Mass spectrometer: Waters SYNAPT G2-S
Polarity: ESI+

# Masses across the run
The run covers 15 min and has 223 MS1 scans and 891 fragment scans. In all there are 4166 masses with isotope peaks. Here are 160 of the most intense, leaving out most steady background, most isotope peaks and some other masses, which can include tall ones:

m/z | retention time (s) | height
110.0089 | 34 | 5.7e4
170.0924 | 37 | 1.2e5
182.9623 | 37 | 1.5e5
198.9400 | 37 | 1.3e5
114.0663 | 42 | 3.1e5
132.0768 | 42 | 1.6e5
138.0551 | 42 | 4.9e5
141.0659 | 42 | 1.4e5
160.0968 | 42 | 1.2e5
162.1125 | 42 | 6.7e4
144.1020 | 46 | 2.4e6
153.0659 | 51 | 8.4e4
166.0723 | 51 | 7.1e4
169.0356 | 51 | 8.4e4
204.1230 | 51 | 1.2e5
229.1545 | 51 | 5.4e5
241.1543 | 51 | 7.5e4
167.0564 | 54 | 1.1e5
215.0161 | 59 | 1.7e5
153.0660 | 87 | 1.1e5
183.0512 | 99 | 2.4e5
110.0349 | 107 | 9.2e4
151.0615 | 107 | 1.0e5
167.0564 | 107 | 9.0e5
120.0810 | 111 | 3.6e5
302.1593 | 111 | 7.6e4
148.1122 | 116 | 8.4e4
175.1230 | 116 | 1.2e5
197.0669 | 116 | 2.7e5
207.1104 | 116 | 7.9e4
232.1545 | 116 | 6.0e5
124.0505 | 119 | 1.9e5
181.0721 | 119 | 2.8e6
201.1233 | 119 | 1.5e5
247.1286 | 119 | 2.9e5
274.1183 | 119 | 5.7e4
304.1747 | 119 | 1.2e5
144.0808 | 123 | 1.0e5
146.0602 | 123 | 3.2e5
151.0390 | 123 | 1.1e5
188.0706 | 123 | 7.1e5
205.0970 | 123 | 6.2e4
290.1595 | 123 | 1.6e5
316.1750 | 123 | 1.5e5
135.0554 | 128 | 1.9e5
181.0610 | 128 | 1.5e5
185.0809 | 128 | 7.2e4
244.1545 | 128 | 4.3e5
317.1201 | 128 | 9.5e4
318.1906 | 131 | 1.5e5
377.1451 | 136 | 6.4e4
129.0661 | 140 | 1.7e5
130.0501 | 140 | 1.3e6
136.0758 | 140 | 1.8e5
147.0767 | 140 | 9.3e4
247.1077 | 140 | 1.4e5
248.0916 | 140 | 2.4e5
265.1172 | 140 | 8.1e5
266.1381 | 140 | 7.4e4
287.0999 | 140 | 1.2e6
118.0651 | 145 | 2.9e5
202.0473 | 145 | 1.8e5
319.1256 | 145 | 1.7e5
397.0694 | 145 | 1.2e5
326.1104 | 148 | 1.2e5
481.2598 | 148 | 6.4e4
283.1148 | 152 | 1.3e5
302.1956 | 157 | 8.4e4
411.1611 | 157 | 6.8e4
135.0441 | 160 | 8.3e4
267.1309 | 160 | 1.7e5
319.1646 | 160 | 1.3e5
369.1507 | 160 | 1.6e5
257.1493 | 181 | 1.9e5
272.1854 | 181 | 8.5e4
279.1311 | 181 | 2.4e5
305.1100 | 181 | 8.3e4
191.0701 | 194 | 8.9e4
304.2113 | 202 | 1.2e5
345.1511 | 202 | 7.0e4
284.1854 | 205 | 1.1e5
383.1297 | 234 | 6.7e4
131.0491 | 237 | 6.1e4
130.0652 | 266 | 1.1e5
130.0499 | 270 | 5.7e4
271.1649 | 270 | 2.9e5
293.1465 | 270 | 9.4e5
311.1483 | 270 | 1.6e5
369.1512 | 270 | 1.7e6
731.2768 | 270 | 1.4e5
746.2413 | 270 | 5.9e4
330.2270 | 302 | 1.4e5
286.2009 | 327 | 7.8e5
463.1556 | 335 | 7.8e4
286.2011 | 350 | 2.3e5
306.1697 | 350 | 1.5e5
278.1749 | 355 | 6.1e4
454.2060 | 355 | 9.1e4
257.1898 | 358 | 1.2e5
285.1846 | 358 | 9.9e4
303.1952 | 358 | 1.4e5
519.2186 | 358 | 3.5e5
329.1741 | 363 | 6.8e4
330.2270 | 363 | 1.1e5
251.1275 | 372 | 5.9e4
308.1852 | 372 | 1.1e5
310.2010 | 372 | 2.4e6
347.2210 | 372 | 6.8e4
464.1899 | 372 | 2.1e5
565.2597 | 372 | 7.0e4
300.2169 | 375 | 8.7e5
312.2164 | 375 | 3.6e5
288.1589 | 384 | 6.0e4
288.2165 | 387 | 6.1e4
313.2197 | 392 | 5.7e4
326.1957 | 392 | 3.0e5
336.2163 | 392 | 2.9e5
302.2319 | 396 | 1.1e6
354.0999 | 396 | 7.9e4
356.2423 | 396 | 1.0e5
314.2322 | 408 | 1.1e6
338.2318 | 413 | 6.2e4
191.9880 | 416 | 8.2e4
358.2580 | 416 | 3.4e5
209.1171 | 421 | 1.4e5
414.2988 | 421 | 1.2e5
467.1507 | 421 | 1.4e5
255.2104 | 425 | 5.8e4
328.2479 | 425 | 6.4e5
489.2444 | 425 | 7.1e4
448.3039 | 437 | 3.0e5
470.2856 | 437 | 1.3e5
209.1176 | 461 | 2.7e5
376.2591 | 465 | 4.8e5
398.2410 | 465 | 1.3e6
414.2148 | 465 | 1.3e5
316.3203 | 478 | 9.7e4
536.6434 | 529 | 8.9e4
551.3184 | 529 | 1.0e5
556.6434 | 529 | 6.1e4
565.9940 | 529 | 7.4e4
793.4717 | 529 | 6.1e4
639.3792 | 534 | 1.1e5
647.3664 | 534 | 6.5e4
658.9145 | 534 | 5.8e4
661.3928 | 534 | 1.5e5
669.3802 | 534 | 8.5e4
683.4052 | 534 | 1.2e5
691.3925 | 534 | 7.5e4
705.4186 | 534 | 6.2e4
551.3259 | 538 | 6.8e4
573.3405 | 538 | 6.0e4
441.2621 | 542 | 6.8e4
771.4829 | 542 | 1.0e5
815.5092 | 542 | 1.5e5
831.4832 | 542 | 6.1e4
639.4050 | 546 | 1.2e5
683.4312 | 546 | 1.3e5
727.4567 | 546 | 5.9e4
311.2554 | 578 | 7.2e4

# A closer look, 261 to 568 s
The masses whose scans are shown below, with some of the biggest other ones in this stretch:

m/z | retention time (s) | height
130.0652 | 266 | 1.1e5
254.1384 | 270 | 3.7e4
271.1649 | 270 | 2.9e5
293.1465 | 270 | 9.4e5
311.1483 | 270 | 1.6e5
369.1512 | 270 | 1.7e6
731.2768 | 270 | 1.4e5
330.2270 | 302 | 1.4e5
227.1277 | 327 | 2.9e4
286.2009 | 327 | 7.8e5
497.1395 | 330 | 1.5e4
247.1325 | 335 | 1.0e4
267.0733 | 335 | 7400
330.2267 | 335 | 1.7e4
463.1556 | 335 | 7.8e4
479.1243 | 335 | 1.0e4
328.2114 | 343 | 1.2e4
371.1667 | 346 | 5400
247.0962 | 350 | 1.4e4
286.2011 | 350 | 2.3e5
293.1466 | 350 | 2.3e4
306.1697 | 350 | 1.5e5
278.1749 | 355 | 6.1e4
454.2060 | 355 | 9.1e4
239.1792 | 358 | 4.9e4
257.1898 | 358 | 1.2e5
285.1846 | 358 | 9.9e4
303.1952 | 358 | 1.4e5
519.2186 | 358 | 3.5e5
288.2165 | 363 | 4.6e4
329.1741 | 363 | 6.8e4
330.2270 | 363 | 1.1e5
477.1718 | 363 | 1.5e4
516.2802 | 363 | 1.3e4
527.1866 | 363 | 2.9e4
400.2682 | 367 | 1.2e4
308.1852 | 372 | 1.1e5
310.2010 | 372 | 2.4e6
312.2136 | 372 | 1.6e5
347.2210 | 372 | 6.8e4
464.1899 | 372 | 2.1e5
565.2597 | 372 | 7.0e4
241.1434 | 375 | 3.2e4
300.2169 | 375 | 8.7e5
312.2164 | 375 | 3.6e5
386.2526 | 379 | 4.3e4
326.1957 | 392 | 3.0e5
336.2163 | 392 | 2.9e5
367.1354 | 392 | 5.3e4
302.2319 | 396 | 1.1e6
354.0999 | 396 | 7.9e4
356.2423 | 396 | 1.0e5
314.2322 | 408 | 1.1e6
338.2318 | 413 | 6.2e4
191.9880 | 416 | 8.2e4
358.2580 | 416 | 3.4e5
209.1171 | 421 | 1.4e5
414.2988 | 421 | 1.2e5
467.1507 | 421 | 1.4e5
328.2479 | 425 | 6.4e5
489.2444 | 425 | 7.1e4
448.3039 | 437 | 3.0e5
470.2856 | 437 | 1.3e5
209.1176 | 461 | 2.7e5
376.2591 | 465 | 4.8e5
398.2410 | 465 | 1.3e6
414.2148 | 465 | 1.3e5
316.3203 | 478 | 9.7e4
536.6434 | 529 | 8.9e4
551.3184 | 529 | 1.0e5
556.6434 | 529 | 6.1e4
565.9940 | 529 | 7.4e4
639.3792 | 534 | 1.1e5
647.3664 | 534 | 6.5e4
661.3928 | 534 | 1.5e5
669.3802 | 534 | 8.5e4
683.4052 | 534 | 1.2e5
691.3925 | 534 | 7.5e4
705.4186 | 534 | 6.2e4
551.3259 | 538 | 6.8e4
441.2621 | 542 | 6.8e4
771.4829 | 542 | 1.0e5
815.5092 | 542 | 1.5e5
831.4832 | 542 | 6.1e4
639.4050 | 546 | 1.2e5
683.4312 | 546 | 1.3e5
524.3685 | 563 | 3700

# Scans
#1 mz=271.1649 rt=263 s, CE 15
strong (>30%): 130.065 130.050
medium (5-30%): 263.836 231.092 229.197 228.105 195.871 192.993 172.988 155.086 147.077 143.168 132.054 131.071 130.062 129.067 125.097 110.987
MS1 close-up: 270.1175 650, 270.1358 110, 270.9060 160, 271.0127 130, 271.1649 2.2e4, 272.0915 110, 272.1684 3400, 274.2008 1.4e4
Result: Ion C13H23N2O4+, likely [M+H]+ of C13H22N2O4; structure open. Class: Carboxylic acids and derivatives. This scan alone may not settle the call.
Peak assignments:
- 125.097 C8H13O+
- 129.067 C5H9N2O2+
- 130.050 C5H8NO3+
- 130.065 C9H8N+
- 147.077 C5H11N2O3+
- 155.086 C12H11+

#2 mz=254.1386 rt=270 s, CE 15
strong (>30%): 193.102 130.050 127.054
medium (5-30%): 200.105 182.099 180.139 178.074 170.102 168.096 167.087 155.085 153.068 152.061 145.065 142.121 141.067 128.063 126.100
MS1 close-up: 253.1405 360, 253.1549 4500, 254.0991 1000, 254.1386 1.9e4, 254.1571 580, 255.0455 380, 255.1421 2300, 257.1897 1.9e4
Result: Composition C13H20NO4+; not identified further. Another ion of the same compound would help confirm this.

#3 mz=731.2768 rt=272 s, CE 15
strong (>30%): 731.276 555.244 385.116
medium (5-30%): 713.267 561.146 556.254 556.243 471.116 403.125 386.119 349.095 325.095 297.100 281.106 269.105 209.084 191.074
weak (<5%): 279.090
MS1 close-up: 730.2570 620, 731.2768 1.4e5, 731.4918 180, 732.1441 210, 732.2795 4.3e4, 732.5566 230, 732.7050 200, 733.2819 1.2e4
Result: Formula candidates: C34H43N4O14+, score 0.15. Mass differences fit H2O to 713.267, C6H8O6 to 555.244.

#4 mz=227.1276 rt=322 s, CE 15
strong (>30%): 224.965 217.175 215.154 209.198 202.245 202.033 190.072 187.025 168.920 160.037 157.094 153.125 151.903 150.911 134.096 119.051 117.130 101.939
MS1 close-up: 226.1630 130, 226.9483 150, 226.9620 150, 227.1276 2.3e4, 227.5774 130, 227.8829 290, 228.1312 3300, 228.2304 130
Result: Tentative composition C12H19O4+. May be an in-source fragment. Some main peaks are unassigned, so the spectrum may be mixed.

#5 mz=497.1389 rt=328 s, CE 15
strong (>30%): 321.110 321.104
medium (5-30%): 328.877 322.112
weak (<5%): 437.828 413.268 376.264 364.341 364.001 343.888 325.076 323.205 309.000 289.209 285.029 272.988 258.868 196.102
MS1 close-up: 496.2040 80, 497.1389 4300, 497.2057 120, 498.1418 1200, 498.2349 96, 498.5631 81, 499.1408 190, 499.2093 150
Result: Tentative composition C24H26NaO10+. This scan alone may not settle the call.
Peak assignments:
- 321.110 C18H18NaO4+

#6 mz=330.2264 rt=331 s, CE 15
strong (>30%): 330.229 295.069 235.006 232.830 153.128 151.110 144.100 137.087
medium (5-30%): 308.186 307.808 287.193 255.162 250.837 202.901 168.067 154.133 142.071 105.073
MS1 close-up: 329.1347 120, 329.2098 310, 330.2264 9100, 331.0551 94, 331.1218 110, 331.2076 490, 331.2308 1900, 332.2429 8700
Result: Tentative composition C17H32NO5+. This scan alone may not settle the call. Some main peaks are unassigned, so the spectrum may be mixed.

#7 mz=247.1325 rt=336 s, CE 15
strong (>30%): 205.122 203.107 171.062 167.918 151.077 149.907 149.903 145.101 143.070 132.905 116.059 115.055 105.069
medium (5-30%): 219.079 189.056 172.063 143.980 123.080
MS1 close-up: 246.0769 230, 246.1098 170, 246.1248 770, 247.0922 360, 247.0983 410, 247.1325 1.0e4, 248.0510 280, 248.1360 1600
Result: Tentative composition C15H19O3+. Some main peaks are unassigned, so the spectrum may be mixed.

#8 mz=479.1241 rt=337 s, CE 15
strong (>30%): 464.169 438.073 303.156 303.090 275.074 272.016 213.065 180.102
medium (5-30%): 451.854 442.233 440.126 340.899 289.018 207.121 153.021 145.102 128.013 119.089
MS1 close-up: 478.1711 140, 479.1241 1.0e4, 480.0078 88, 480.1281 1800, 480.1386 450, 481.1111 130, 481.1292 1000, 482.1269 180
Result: Mass differences fit C6H8O6 to 303.090. Low-mass fragments fit 145.102 C11H13+.

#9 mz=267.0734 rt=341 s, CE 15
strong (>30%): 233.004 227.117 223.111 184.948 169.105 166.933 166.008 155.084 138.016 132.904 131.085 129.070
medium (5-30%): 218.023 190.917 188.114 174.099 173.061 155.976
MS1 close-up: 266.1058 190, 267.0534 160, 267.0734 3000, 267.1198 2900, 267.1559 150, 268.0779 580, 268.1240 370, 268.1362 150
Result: Tentative composition C13H12N2NaO3+. This scan alone may not settle the call. Some main peaks are unassigned, so the spectrum may be mixed. The spectrum may be mixed.

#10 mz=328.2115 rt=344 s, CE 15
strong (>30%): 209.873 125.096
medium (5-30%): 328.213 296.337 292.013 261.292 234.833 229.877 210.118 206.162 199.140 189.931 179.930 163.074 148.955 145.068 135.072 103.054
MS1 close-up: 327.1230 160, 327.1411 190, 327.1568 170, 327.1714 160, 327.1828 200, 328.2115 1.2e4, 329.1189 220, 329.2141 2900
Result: Tentative composition C17H30NO5+. Another ion of the same compound would help confirm this. Some main peaks are unassigned, so the spectrum may be mixed.

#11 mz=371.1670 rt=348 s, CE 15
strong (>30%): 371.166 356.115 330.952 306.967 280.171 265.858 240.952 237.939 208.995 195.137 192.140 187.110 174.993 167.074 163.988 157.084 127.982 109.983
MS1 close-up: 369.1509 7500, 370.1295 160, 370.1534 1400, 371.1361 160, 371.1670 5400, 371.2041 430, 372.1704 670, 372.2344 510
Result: Composition C16H28NaO8+; not identified further. This scan alone may not settle the call. Some main peaks are unassigned, so the spectrum may be mixed.

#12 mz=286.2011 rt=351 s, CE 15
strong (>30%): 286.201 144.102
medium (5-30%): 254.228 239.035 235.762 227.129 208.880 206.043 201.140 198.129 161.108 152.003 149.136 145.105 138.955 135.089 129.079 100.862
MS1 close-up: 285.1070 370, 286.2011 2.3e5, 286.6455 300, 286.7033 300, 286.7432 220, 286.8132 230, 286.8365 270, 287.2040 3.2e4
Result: Tentative composition C15H28NO4+.
Peak assignments:
- 144.102 C7H14NO2+
- 198.129 C14H16N+
- 227.129 C12H19O4+ (C3H9N lost)
- 286.201 precursor

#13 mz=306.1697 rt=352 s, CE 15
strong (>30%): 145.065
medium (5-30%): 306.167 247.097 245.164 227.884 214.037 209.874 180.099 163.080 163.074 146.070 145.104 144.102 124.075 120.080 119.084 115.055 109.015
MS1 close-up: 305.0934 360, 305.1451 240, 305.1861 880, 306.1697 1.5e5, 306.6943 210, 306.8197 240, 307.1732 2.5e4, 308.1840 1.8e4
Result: Tentative composition C17H24NO4+.
Peak assignments:
- 115.055 C9H7+
- 119.084 C9H11+
- 120.080 C8H10N+
- 124.075 C7H10NO+
- 144.102 C7H14NO2+
- 145.065 C10H9O+
- 163.074 C10H11O2+
- 247.097 C14H15O4+ (C3H9N lost)
- 306.167 precursor

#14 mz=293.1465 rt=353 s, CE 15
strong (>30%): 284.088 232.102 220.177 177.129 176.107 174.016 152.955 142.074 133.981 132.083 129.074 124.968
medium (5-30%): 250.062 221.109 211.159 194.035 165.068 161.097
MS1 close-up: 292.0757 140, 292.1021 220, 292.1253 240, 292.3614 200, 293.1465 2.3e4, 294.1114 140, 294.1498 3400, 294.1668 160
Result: Composition C13H22N2NaO4+; not identified further. This scan alone may not settle the call. Some main peaks are unassigned, so the spectrum may be mixed.

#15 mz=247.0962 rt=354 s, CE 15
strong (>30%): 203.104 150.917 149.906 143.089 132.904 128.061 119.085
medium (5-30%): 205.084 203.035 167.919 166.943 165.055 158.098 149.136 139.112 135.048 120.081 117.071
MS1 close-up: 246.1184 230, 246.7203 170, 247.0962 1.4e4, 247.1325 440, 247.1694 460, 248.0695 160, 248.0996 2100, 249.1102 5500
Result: Low-mass fragments fit 117.071 C9H9+.

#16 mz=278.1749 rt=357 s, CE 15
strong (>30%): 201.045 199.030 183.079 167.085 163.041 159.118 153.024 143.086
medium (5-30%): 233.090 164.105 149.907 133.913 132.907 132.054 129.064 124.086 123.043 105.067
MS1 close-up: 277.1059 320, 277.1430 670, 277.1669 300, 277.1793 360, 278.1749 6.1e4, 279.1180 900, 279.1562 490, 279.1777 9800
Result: Tentative composition C16H24NO3+. Some main peaks are unassigned, so the spectrum may be mixed.

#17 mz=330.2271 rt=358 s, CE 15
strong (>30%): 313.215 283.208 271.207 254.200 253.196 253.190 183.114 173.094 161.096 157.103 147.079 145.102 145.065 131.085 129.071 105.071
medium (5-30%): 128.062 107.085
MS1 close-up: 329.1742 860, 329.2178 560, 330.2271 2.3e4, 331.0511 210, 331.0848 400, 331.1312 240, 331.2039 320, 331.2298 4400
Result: Tentative composition C17H32NO5+. This scan alone may not settle the call.
Peak assignments:
- 105.071 C8H9+
- 107.085 C8H11+
- 129.071 C10H9+
- 131.085 C10H11+
- 145.065 C10H9O+
- 145.102 C11H13+
- 157.103 C12H13+
- 161.096 C11H13O+

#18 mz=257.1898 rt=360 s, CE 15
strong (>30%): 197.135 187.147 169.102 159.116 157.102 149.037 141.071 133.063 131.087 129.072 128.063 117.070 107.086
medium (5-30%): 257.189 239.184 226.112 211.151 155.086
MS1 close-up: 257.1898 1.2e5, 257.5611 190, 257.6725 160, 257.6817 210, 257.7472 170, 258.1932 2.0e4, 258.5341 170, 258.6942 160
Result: Tentative composition C18H25O+.

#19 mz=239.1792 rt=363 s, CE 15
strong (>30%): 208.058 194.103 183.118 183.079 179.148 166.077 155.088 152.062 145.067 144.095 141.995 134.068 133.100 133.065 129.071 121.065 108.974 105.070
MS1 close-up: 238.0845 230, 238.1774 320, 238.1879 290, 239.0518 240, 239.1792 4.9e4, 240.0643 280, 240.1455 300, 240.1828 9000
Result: Composition C18H23+; not identified further. Another ion of the same compound would help confirm this. Some main peaks are unassigned, so the spectrum may be mixed.

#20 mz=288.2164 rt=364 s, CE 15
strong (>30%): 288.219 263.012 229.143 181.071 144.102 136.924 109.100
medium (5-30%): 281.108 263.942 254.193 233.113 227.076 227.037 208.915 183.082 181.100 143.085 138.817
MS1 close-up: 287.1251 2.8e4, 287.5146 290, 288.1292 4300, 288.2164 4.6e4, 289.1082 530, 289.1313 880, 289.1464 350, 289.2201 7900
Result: Tentative composition C15H30NO4+. Some main peaks are unassigned, so the spectrum may be mixed.

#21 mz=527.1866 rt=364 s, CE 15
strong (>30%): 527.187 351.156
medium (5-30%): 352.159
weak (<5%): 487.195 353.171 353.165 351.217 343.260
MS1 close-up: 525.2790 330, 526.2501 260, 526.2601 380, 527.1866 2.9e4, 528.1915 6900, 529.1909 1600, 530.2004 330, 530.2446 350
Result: Tentative composition C26H32NaO10+. This scan alone may not settle the call.
Peak assignments:
- 351.156 C20H24NaO4+
- 527.187 precursor

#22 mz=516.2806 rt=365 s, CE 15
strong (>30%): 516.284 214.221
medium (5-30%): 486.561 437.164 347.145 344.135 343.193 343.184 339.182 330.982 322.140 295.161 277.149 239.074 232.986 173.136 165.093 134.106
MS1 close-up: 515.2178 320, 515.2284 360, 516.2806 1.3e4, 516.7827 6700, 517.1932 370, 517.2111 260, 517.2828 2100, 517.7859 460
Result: Unassigned.

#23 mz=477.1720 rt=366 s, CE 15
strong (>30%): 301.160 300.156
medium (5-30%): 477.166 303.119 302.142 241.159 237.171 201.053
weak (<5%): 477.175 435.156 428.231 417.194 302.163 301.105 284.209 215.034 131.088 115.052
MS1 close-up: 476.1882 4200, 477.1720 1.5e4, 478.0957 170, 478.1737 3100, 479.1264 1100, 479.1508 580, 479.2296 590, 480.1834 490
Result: Tentatively alpha-CEHC glucuronide, Cc1c(C)c2c(c(C)c1OC1OC(C(=O)O)C(O)C(O)C1O)CCC(C)(CCC(=O)O)O2 or a related isomer (C22H30O10, [M+Na]+). This scan alone may not settle the call.
Peak assignments:
- 201.053 C10H10NaO3+
- 237.171 C11H25O5+
- 241.159 C17H21O+
- 303.119 C15H20NaO5+
- 477.175 precursor
Chance of each structure for C22H30O10 [M+Na]+:
- alpha-CEHC glucuronide, Cc1c(C)c2c(c(C)c1OC1OC(C(=O)O)C(O)C(O)C1O)CCC(C)(CCC(=O)O)O2 (0.24)
- other (0.76)

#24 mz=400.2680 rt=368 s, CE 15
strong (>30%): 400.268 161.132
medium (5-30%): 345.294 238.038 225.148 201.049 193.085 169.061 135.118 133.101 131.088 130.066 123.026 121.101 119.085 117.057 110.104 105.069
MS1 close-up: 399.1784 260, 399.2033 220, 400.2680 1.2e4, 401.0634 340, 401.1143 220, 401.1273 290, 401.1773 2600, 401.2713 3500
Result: Low-mass fragments fit 135.118 C10H15+, 130.066 C9H8N+, 121.101 C9H13+.

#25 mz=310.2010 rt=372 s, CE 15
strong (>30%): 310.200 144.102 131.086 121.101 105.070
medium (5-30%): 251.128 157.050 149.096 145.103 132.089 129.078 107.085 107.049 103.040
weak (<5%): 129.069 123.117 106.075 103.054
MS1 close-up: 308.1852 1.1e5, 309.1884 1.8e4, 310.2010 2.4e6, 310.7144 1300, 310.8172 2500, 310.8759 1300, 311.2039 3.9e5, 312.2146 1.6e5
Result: A weak lead: CAR 10:3, C17H27NO4, [M+H]+.
Peak assignments:
- 103.040 C4H7O3+
- 103.054 C8H7+
- 105.070 C8H9+
- 107.049 C7H7O+
- 107.085 C8H11+
- 121.101 C9H13+
- 123.117 C9H15+
- 129.069 C10H9+
- 131.086 C10H11+
- 144.102 C7H14NO2+
- 145.103 C11H13+
- 149.096 C10H13O+
- 157.050 C7H9O4+
- 251.128 C14H19O4+ (C3H9N lost)
- 310.200 precursor

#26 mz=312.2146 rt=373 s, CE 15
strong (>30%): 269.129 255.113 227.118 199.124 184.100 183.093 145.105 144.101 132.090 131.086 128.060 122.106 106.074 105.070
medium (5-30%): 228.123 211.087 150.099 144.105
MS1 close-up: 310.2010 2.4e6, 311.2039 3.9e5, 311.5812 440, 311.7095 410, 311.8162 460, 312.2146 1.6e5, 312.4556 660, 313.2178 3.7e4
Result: Tentative composition C17H30NO4+. This scan alone may not settle the call. Some main peaks are unassigned, so the spectrum may be mixed.

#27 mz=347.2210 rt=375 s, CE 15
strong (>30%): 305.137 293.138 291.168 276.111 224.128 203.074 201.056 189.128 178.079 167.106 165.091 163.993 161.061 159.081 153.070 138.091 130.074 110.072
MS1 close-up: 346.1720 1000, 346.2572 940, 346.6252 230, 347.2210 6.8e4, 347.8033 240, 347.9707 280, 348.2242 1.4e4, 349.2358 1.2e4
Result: Tentative composition C21H31O4+. Another ion of the same compound would help confirm this. Some main peaks are unassigned, so the spectrum may be mixed.

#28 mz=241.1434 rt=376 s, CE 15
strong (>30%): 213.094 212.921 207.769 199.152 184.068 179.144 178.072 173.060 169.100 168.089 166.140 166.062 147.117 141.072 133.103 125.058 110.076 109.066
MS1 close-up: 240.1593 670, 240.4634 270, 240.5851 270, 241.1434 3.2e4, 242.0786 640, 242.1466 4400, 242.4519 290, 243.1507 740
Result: Tentative composition C13H21O4+. The call may need more than this one scan. Some main peaks are unassigned, so the spectrum may be mixed.

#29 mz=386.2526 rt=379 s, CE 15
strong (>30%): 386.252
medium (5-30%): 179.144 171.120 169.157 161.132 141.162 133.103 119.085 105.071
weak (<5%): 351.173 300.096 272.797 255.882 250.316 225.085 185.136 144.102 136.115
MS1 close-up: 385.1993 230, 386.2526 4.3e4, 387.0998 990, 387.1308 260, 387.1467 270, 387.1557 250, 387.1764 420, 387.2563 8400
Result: Low-mass fragments fit 105.071 C8H9+.

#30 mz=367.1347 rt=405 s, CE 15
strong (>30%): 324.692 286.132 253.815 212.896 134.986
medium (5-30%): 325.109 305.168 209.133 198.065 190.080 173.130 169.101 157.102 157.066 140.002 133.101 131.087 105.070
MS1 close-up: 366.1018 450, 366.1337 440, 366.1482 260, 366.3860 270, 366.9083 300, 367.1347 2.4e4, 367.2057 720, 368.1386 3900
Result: Low-mass fragments fit 169.101 C13H13+, 157.102 C12H13+, 133.101 C10H13+, 131.087 C10H11+, 105.070 C8H9+.

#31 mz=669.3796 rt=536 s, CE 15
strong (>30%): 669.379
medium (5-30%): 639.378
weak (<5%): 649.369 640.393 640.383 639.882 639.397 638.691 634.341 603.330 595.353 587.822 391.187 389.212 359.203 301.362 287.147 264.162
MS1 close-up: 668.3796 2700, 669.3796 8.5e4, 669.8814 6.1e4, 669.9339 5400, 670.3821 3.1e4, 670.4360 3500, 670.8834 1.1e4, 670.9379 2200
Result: Mass differences fit H2O + NH3 to 634.341.

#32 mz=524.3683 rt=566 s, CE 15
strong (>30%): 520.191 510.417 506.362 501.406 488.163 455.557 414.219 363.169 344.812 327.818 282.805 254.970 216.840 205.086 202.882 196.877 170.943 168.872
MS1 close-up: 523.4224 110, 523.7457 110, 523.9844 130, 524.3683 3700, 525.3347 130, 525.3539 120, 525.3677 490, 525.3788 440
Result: Composition C26H55NO7P+; not identified further. This scan alone may not settle the call. Some main peaks are unassigned, so the spectrum may be mixed.

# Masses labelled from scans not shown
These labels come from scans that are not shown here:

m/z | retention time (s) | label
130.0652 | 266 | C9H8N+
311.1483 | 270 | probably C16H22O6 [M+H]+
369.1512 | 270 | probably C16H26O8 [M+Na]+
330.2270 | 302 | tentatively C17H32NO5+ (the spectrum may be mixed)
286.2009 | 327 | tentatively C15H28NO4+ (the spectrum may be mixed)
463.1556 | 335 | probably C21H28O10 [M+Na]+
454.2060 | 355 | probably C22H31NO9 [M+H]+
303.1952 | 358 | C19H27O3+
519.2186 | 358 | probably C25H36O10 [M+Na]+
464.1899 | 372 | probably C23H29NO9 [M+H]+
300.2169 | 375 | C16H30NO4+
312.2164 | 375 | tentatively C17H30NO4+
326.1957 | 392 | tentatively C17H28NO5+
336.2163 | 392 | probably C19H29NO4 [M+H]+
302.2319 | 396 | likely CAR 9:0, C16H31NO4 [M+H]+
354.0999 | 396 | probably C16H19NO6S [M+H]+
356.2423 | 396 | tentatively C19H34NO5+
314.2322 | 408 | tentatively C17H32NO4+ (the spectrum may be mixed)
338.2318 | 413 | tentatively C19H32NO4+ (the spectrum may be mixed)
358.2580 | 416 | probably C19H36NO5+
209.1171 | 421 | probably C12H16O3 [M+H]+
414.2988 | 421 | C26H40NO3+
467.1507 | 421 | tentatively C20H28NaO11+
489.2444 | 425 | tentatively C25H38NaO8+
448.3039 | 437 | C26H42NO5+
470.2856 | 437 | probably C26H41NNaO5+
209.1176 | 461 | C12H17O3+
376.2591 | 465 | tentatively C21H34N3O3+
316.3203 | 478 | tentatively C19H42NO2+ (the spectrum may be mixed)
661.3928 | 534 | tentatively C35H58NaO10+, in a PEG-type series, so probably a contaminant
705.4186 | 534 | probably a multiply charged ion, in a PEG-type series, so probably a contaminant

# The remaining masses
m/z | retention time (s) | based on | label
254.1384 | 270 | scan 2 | probably C13H20NO4+
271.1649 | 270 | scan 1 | probably C13H22N2O4 [M+H]+
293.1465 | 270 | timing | probably [M+Na]+ of the molecule that gives 271.1649 (C13H22N2O4)
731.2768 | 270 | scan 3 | unassigned
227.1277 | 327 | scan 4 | tentatively C12H19O4+ (the spectrum may be mixed)
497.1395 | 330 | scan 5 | tentatively C24H26NaO10+
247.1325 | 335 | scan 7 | tentatively C15H19O3+ (the spectrum may be mixed)
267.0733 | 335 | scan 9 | tentatively C13H12N2NaO3+ (the spectrum may be mixed)
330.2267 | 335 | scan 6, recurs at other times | tentatively C17H32NO5+ (the spectrum may be mixed) (perhaps background, or a peak's tail)
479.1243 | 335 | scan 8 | unassigned
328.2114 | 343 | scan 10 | tentatively C17H30NO5+ (the spectrum may be mixed)
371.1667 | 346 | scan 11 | probably C16H28NaO8+ (the spectrum may be mixed)
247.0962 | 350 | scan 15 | unassigned
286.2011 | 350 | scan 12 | tentatively C15H28NO4+
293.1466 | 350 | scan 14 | probably C13H22N2NaO4+ (the spectrum may be mixed)
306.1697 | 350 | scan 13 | tentatively C17H24NO4+
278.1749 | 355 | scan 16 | tentatively C16H24NO3+ (the spectrum may be mixed)
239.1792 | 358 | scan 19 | probably C18H23+ (the spectrum may be mixed)
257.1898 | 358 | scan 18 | tentatively C18H25O+
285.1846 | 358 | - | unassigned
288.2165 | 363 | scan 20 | tentatively C15H30NO4+ (the spectrum may be mixed)
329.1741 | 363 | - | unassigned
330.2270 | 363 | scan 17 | tentatively C17H32NO5+
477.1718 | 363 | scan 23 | tentatively alpha-CEHC glucuronide or an isomer, C22H30O10 [M+Na]+
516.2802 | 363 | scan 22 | unassigned
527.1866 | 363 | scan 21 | tentatively C26H32NaO10+
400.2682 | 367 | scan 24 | unassigned
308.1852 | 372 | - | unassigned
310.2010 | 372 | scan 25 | tentatively CAR 10:3, C17H27NO4 [M+H]+
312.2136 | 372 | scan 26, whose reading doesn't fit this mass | unassigned
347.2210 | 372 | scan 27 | tentatively C21H31O4+ (the spectrum may be mixed)
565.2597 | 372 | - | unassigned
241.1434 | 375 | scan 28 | tentatively C13H21O4+ (the spectrum may be mixed)
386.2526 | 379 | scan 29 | unassigned
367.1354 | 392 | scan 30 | unassigned
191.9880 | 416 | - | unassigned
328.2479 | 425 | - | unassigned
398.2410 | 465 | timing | probably [M+Na]+ of the molecule that gives 376.2591 (tentatively C21H33N3O3)
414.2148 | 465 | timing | probably [M+K]+ of the molecule that gives 376.2591 (tentatively C21H33N3O3)
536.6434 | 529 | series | probably a PEG-type polymer or detergent, in a series 44.026 Da apart in neutral mass
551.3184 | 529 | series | probably a PEG-type polymer or detergent, in a series 44.026 Da apart in neutral mass
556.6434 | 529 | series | probably a PEG-type polymer or detergent, in a series 44.026 Da apart in neutral mass
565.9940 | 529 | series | probably a PEG-type polymer or detergent, in a series 44.026 Da apart in neutral mass
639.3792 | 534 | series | probably a PEG-type polymer or detergent, in a series 44.026 Da apart in neutral mass
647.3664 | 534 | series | probably a PEG-type polymer or detergent, in a series 44.026 Da apart in neutral mass
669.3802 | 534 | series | probably a PEG-type polymer or detergent, in a series 44.026 Da apart in neutral mass
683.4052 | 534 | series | probably a PEG-type polymer or detergent, in a series 44.026 Da apart in neutral mass
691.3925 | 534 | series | probably a PEG-type polymer or detergent, in a series 44.026 Da apart in neutral mass
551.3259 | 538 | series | probably a PEG-type polymer or detergent, in a series 44.026 Da apart in neutral mass
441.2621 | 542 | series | probably a PEG-type polymer or detergent, in a series 44.026 Da apart in neutral mass
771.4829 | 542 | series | probably a PEG-type polymer or detergent, in a series 44.026 Da apart in neutral mass
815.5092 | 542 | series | probably a PEG-type polymer or detergent, in a series 44.026 Da apart in neutral mass
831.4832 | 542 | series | probably a PEG-type polymer or detergent, in a series 44.026 Da apart in neutral mass
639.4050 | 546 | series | probably a PEG-type polymer or detergent, in a series 44.026 Da apart in neutral mass
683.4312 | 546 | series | probably a PEG-type polymer or detergent, in a series 44.026 Da apart in neutral mass
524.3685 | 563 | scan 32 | probably C26H55NO7P+ (the spectrum may be mixed)

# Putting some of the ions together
- At 270 s, 2 masses probably come from one molecule, C13H22N2O4: 271.1649 [M+H]+ and 293.1465 [M+Na]+.
- At 465 s, 3 masses probably come from one molecule, C21H33N3O3: 376.2591 [M+H]+, 398.2410 [M+Na]+ and 414.2148 [M+K]+.